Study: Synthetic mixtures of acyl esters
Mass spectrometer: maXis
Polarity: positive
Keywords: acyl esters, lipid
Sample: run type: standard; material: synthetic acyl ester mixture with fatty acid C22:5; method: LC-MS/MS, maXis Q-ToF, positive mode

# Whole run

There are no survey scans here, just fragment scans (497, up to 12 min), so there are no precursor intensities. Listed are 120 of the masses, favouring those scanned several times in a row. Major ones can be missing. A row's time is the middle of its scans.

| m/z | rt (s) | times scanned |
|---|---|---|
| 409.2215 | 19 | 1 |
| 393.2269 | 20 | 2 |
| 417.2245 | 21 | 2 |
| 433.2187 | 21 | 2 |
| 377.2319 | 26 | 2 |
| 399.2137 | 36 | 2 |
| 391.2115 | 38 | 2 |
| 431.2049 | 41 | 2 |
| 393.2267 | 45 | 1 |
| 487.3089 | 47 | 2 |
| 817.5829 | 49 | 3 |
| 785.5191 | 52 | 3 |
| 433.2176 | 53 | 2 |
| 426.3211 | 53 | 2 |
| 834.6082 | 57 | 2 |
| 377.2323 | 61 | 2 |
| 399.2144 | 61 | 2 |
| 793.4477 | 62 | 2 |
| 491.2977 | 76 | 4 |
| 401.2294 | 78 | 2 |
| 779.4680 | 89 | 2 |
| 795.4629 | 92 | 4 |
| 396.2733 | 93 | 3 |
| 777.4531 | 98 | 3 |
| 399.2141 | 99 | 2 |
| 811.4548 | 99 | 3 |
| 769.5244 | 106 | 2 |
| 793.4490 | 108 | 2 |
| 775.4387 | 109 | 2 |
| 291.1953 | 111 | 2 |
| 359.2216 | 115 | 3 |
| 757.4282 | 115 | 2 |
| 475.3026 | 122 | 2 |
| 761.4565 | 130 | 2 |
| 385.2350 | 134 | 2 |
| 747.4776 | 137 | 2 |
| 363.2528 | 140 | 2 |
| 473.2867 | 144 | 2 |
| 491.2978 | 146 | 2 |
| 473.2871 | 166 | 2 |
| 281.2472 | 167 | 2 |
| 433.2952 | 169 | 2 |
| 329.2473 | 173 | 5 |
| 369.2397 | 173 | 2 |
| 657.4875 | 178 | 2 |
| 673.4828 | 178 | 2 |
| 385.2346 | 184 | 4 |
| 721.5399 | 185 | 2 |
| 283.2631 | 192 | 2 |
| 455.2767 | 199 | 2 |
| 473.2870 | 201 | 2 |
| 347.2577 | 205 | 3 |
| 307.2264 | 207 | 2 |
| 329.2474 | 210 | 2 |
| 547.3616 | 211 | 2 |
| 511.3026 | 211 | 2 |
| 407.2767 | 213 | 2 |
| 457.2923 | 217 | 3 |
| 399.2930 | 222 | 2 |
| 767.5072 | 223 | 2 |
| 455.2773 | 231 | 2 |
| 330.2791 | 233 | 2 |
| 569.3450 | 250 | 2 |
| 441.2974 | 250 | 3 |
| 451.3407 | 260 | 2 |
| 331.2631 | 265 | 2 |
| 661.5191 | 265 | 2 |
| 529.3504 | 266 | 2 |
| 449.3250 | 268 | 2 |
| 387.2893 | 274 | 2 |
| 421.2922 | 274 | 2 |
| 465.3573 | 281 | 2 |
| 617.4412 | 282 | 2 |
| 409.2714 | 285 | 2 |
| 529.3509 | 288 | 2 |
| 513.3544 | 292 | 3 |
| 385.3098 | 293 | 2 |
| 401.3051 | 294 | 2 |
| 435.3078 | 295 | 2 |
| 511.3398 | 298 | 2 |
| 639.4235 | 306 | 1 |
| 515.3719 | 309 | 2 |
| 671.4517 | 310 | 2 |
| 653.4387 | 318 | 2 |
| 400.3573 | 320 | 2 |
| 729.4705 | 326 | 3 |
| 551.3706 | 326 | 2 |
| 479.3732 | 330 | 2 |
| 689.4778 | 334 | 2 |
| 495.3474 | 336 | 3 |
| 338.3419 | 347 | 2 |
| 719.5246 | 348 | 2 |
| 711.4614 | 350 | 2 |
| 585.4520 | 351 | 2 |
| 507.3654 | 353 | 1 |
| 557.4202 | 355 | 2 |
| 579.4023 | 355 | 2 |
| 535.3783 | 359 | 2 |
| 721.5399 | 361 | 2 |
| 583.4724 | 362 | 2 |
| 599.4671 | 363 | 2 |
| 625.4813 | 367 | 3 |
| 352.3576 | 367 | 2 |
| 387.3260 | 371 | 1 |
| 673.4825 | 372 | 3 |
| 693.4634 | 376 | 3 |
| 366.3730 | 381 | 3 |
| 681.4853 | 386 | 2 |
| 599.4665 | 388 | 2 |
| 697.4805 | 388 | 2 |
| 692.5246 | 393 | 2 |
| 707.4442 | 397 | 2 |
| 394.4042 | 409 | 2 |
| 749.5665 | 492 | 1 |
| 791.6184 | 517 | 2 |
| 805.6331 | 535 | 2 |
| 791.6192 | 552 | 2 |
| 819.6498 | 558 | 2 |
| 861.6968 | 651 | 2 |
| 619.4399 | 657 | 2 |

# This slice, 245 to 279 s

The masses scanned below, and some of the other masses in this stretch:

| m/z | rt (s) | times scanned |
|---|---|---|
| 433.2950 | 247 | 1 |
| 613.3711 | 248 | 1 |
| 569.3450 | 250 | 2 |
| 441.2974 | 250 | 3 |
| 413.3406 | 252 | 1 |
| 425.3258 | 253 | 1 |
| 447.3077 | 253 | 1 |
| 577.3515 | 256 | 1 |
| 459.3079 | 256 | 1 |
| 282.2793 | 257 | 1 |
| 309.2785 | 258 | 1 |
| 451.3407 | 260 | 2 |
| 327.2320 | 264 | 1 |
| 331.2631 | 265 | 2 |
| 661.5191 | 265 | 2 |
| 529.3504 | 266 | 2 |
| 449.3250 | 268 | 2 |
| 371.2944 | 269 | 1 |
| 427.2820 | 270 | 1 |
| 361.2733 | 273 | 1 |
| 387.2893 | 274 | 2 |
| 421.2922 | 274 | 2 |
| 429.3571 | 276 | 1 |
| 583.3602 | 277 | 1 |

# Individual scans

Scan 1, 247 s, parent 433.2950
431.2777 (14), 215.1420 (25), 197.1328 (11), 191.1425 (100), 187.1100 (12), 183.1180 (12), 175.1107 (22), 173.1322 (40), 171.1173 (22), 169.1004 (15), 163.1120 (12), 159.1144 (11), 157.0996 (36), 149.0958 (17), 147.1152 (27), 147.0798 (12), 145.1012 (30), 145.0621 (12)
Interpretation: Ion formula probably C26H41O5+.
Fragment ions: 215.1420 C15H19O+; 191.1425 C13H19O+; 187.1100 C13H15O+; 175.1107 C12H15O+; 163.1120 C11H15O+; 149.0958 C10H13O+; 147.0798 C10H11O+

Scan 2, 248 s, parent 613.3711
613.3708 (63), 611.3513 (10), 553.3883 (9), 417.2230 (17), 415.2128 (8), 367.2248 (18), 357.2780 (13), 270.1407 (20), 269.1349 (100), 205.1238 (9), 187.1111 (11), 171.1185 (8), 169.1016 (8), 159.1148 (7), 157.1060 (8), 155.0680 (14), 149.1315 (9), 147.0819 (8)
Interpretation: Ion formula C34H54NaO8+; adduct and structure open.
Fragment ions: 613.3708 C34H54NaO8+ precursor; 417.2230 C22H34NaO6+; 357.2780 C24H37O2+; 269.1349 C12H22NaO5+; 187.1111 C13H15O+; 155.0680 C6H12NaO3+; 149.1315 C11H17+

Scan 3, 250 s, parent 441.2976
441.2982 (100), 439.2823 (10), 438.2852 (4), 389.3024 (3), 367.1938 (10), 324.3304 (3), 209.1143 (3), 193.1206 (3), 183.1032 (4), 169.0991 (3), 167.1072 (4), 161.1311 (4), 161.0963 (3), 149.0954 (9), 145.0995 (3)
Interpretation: Ion formula probably C26H42NaO4+.

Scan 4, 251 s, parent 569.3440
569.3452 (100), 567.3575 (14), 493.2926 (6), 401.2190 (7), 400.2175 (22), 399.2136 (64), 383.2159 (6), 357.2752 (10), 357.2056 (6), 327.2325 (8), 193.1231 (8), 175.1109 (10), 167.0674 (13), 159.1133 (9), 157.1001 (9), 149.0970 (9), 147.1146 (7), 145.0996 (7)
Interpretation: Ion formula probably C32H50NaO7+.
Fragment ions: 569.3452 C32H50NaO7+ precursor; 357.2752 C22H38NaO2+; 357.2056 C22H29O4+; 175.1109 C12H15O+; 167.0674 C7H12NaO3+

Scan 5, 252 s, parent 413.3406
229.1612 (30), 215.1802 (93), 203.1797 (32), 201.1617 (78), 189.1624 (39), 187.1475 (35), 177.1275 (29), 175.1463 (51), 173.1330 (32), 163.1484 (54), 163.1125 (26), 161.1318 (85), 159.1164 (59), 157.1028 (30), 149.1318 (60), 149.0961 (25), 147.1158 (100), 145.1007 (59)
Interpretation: Ion formula probably C28H45O2+. A better scan would help confirm this.
Fragment ions: 189.1624 C14H21+; 187.1475 C14H19+; 177.1275 C12H17O+; 163.1484 C12H19+; 149.1318 C11H17+; 149.0961 C10H13O+

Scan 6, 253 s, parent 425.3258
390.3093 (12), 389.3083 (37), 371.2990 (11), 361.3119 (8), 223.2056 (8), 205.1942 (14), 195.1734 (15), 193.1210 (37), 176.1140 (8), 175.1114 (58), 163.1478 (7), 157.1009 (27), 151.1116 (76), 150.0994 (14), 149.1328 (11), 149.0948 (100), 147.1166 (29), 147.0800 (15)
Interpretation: C25H45O5+; most likely C25H44O5 as [M+H]+. No structure assigned.
Fragment ions: 223.2056 C15H27O+; 205.1942 C15H25+; 195.1734 C13H23O+; 193.1210 C12H17O2+; 175.1114 C12H15O+; 163.1478 C12H19+; 151.1116 C10H15O+; 149.1328 C11H17+; 149.0948 C10H13O+; 147.0800 C10H11O+

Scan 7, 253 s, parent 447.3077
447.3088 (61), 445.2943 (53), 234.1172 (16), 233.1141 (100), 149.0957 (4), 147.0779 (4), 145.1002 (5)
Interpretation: Appears at about the same time as scan 6, and the two masses fit one molecule, C25H44O5, as [M+H]+ there and [M+Na]+ here. So this ion is probably C25H44NaO5+.
Fragment ions: 447.3088 C25H44NaO5+ precursor; 233.1141 C12H18NaO3+; 149.0957 C10H13O+; 147.0779 C8H12NaO+

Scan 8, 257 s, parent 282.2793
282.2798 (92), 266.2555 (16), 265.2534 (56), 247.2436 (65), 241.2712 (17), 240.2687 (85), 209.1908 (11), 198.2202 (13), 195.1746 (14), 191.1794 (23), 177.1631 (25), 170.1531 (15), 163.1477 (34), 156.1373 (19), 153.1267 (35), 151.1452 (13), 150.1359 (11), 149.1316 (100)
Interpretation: Losses from the precursor: C2H2O to 240.2687. Small ions: 153.1267 C10H17O+. Formula: undetermined. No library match.

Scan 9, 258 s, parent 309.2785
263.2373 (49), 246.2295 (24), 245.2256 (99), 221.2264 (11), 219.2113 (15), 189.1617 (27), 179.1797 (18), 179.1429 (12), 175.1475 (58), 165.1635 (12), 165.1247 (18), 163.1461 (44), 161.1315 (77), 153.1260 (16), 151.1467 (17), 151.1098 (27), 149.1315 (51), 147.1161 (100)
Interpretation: Candidate ion formulas, none certain: C20H37O2+ 0.64. If right, neutral C20H36O2, [M+H]+. If C20H37O2+: fragment formulas: 245.2256 C18H29+, 221.2264 C16H29+, 179.1797 C13H23+, 179.1429 C12H19O+, 165.1635 C12H21+, 153.1260 C10H17O+, 151.1467 C11H19+, 149.1315 C11H17+. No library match.

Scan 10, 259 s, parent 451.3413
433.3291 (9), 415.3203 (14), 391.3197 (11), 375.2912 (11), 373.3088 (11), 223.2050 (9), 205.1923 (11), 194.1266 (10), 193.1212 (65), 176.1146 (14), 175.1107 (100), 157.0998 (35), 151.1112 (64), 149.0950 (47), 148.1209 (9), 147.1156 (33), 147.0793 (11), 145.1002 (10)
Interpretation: Ion formula probably C27H47O5+.
Fragment ions: 433.3291 C27H45O4+ (H2O lost); 415.3203 C27H43O3+ (2 H2O lost); 391.3197 C25H43O3+ (C2H4O2 lost); 373.3088 C25H41O2+ (C2H6O3 lost); 223.2050 C15H27O+; 193.1212 C12H17O2+; 175.1107 C12H15O+; 151.1112 C10H15O+; 149.0950 C10H13O+; 147.0793 C10H11O+

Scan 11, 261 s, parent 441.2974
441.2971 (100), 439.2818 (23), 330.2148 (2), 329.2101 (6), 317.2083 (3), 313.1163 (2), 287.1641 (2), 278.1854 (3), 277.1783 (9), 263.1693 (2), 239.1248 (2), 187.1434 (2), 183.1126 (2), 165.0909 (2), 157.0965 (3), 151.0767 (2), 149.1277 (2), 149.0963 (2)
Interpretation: Small ions: 165.0909 C10H13O2+, 149.1277 C6H17N2O2+, 149.0963 C10H13O+. Candidate ion formulas, none certain: C24H37N6O2+ 0.08. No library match.

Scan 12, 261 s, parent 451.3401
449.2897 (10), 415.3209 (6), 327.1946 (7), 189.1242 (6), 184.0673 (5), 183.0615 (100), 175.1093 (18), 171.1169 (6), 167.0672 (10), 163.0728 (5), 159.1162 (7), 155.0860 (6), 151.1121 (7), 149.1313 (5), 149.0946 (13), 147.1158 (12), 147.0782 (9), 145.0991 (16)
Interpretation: Ion formula probably C27H47O5+. A better scan would help confirm this.

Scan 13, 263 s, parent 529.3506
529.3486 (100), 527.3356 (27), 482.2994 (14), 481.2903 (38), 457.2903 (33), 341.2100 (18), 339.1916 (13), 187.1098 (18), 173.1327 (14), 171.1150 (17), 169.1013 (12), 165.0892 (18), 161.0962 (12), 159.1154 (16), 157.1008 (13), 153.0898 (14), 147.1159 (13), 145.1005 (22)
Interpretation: Formula: undetermined. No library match.

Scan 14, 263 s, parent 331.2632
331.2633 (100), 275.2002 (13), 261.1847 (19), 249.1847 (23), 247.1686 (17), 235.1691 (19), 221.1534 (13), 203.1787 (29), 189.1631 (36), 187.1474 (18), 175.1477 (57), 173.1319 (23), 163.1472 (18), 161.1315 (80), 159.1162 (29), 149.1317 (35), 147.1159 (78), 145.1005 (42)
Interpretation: Ion formula C22H35O2+; adduct and structure open.
Fragment ions: 331.2633 C22H35O2+ precursor; 275.2002 C18H27O2+ (C4H8 lost); 261.1847 C17H25O2+ (C5H10 lost); 249.1847 C16H25O2+ (C6H10 lost); 247.1686 C16H23O2+ (C6H12 lost); 235.1691 C15H23O2+ (C7H12 lost); 221.1534 C14H21O2+; 203.1787 C15H23+; 189.1631 C14H21+; 187.1474 C14H19+; 175.1477 C13H19+; 163.1472 C12H19+; 149.1317 C11H17+

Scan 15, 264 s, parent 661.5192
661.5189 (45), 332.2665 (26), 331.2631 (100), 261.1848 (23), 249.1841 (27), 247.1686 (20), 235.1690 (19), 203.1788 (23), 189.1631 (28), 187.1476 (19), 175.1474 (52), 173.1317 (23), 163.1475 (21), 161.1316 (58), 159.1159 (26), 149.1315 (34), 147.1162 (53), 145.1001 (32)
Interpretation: Ion formula C44H69O4+; adduct and structure open. Class: Fatty Acyls.
Fragment ions: 661.5189 C44H69O4+ precursor; 331.2631 C22H35O2+; 261.1848 C17H25O2+; 249.1841 C16H25O2+; 247.1686 C16H23O2+; 235.1690 C15H23O2+; 203.1788 C15H23+; 189.1631 C14H21+; 187.1476 C14H19+; 175.1474 C13H19+; 163.1475 C12H19+; 149.1315 C11H17+

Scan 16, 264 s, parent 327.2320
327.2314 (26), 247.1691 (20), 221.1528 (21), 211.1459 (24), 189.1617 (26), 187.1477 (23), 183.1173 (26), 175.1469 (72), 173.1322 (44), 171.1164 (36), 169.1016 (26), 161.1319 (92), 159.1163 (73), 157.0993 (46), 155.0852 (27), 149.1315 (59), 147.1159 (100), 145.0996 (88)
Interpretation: Ion formula C22H31O2+; adduct and structure open.
Fragment ions: 327.2314 C22H31O2+ precursor; 247.1691 C16H23O2+ (C6H8 lost); 221.1528 C14H21O2+; 187.1477 C14H19+; 175.1469 C13H19+; 155.0852 C12H11+; 149.1315 C11H17+

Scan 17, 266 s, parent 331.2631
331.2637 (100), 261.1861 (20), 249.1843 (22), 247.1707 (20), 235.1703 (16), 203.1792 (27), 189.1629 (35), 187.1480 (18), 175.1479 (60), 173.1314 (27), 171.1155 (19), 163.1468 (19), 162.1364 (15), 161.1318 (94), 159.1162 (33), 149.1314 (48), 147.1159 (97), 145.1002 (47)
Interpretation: Ion formula C22H35O2+; adduct and structure open.
Fragment ions: 331.2637 C22H35O2+ precursor; 249.1843 C16H25O2+ (C6H10 lost); 203.1792 C15H23+; 189.1629 C14H21+; 187.1480 C14H19+; 175.1479 C13H19+; 163.1468 C12H19+; 149.1314 C11H17+

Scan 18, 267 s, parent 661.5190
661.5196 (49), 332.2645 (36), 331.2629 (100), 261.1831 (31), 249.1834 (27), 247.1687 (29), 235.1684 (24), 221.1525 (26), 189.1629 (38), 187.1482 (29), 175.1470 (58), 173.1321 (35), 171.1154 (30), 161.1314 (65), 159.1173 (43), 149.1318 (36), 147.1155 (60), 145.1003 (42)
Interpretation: Ion formula C44H69O4+; adduct and structure open. Class: Fatty Acyls.
Fragment ions: 661.5196 C44H69O4+ precursor; 331.2629 C22H35O2+; 261.1831 C17H25O2+; 249.1834 C16H25O2+; 247.1687 C16H23O2+; 235.1684 C15H23O2+; 221.1525 C14H21O2+; 189.1629 C14H21+; 187.1482 C14H19+; 175.1470 C13H19+; 149.1318 C11H17+

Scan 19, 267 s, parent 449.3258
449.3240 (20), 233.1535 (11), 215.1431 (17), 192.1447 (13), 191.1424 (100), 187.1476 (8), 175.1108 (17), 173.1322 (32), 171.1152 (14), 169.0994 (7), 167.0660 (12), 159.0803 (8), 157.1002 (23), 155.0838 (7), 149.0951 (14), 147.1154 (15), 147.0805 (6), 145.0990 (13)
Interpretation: Ion formula C27H45O5+; adduct and structure open. Class: Steroids and steroid derivatives.
Fragment ions: 449.3240 C27H45O5+ precursor; 233.1535 C15H21O2+; 215.1431 C15H19O+; 191.1424 C13H19O+; 187.1476 C14H19+; 175.1108 C12H15O+; 159.0803 C11H11O+; 149.0951 C10H13O+; 147.0805 C10H11O+

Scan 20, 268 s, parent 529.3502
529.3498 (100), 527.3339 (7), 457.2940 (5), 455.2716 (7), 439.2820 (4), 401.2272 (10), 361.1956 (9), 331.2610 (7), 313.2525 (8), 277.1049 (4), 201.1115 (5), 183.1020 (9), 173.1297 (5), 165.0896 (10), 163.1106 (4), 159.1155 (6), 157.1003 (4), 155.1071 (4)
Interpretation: Candidate ion formulas, none certain: C30H50NaO6+ 0.12. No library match.

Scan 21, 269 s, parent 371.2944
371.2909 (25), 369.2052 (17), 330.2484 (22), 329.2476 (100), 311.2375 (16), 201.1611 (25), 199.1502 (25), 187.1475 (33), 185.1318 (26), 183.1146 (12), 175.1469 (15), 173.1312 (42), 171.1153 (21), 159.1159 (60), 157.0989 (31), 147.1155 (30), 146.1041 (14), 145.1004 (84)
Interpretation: Probably FA 22:6 ester of isopropanol, C25H38O2, as [M+H]+.
Fragment ions: 371.2909 C25H39O2+ precursor; 329.2476 C22H33O2+ (C3H6 lost); 187.1475 C14H19+; 175.1469 C13H19+

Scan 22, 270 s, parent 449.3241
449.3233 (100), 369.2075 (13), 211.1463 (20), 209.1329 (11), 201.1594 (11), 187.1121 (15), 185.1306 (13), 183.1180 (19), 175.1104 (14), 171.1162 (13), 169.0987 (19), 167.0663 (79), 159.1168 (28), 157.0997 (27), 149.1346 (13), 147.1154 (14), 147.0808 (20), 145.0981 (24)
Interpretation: Ion formula probably C27H45O5+. A better scan would help confirm this.

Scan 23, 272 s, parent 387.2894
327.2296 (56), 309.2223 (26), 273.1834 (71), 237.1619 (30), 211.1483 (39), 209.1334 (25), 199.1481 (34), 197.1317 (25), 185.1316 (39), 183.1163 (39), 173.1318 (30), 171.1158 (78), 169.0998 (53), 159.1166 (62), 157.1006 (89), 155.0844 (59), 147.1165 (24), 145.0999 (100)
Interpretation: C25H39O3+; most likely C25H38O3 as [M+H]+. No structure assigned.
Fragment ions: 327.2296 C22H31O2+ (C3H8O lost); 273.1834 C18H25O2+; 211.1483 C16H19+; 199.1481 C15H19+; 197.1317 C15H17+; 183.1163 C14H15+; 155.0844 C12H11+

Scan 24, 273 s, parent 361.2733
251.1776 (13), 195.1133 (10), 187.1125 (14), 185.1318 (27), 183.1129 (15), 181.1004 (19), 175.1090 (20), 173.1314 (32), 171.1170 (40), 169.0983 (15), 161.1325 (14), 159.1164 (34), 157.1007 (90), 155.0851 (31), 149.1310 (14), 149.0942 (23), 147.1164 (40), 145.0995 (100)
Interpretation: Small ions: 155.0851 C12H11+. Formula: undetermined. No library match.

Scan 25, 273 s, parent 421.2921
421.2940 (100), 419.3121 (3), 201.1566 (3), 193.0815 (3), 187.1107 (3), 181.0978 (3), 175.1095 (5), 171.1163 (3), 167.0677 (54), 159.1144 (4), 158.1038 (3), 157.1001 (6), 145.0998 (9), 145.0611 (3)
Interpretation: Candidate ion formulas, none certain: C23H42NaO5+ 0.10. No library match.

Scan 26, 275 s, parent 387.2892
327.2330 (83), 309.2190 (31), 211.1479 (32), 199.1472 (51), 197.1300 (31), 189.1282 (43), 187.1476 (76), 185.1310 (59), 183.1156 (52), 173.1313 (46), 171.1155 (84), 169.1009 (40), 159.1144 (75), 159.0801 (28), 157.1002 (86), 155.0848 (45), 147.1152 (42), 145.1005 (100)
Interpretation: C25H39O3+; most likely C25H38O3 as [M+H]+. No structure assigned.
Fragment ions: 309.2190 C22H29O+; 211.1479 C16H19+; 199.1472 C15H19+; 187.1476 C14H19+; 183.1156 C14H15+; 159.0801 C11H11O+; 155.0848 C12H11+

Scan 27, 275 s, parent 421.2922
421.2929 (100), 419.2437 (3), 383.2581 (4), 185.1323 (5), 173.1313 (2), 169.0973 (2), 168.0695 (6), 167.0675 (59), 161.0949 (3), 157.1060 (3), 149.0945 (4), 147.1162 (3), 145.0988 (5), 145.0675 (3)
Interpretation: Ion formula probably C23H42NaO5+. A better scan would help confirm this.
Candidates for C23H42O5 [M+Na]+, with the chance of each: 5,6,9-trihydroxy-2,2,9-trimethylicosa-7,11-dienoic acid, CCCCCCCCC=CCC(C)(O)C=CC(O)C(O)CCC(C)(C)C(=O)O, p=0.09; 5,6,7-trihydroxy-2,2,7-trimethylicosa-8,11-dienoic acid, CCCCCCCCC=CCC=CC(C)(O)C(O)C(O)CCC(C)(C)C(=O)O, p=0.03; none of these, p=0.88
Fragment ions: 421.2929 C23H42NaO5+ precursor; 167.0675 C7H12NaO3+; 161.0949 C11H13O+

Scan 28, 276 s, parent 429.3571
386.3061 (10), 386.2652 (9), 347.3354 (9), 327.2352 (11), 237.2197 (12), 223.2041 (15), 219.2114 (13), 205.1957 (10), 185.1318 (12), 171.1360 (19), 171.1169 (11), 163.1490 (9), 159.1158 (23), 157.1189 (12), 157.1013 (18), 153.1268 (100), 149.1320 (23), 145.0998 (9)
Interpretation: Ion formula probably C25H49O5+.
Fragment ions: 237.2197 C16H29O+; 223.2041 C15H27O+; 153.1268 C10H17O+; 149.1320 C11H17+

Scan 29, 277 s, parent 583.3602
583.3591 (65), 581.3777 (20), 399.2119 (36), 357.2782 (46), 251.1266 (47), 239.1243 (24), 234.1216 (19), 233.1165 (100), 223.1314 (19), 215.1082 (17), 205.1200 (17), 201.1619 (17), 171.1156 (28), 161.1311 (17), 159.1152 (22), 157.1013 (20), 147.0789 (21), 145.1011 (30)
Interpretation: Formula: undetermined. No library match.

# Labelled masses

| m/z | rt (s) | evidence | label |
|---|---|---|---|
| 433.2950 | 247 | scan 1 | tentatively C26H41O5+ |
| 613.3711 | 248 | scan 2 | C34H54NaO8+ |
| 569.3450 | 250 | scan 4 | tentatively C32H50NaO7+ |
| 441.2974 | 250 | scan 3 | tentatively C26H42NaO4+ |
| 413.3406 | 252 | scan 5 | tentatively C28H45O2+ |
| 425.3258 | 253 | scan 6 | probably C25H44O5 [M+H]+ |
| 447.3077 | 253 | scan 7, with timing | probably [M+Na]+ of the molecule that gives 425.3258 (C25H44O5) |
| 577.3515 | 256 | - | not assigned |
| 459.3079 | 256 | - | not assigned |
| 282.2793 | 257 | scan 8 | not assigned |
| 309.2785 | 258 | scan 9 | not assigned |
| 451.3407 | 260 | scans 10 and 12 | tentatively C27H47O5+ |
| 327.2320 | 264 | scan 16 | C22H31O2+ |
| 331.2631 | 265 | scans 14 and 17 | C22H35O2+ |
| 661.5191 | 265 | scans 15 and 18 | C44H69O4+ |
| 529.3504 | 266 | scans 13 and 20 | not assigned |
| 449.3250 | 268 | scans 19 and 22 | C27H45O5+ |
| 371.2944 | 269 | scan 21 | likely FA 22:6 ester of isopropanol, C25H38O2 [M+H]+ |
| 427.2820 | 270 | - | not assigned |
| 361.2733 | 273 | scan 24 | not assigned |
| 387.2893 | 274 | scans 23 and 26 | probably C25H38O3 [M+H]+ |
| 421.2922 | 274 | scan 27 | tentatively C23H42NaO5+ |
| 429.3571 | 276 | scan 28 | tentatively C25H49O5+ |
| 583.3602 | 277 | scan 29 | not assigned |

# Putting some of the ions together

- At 253 s, 2 masses probably come from one molecule, C25H44O5: 425.3258 [M+H]+ and 447.3077 [M+Na]+.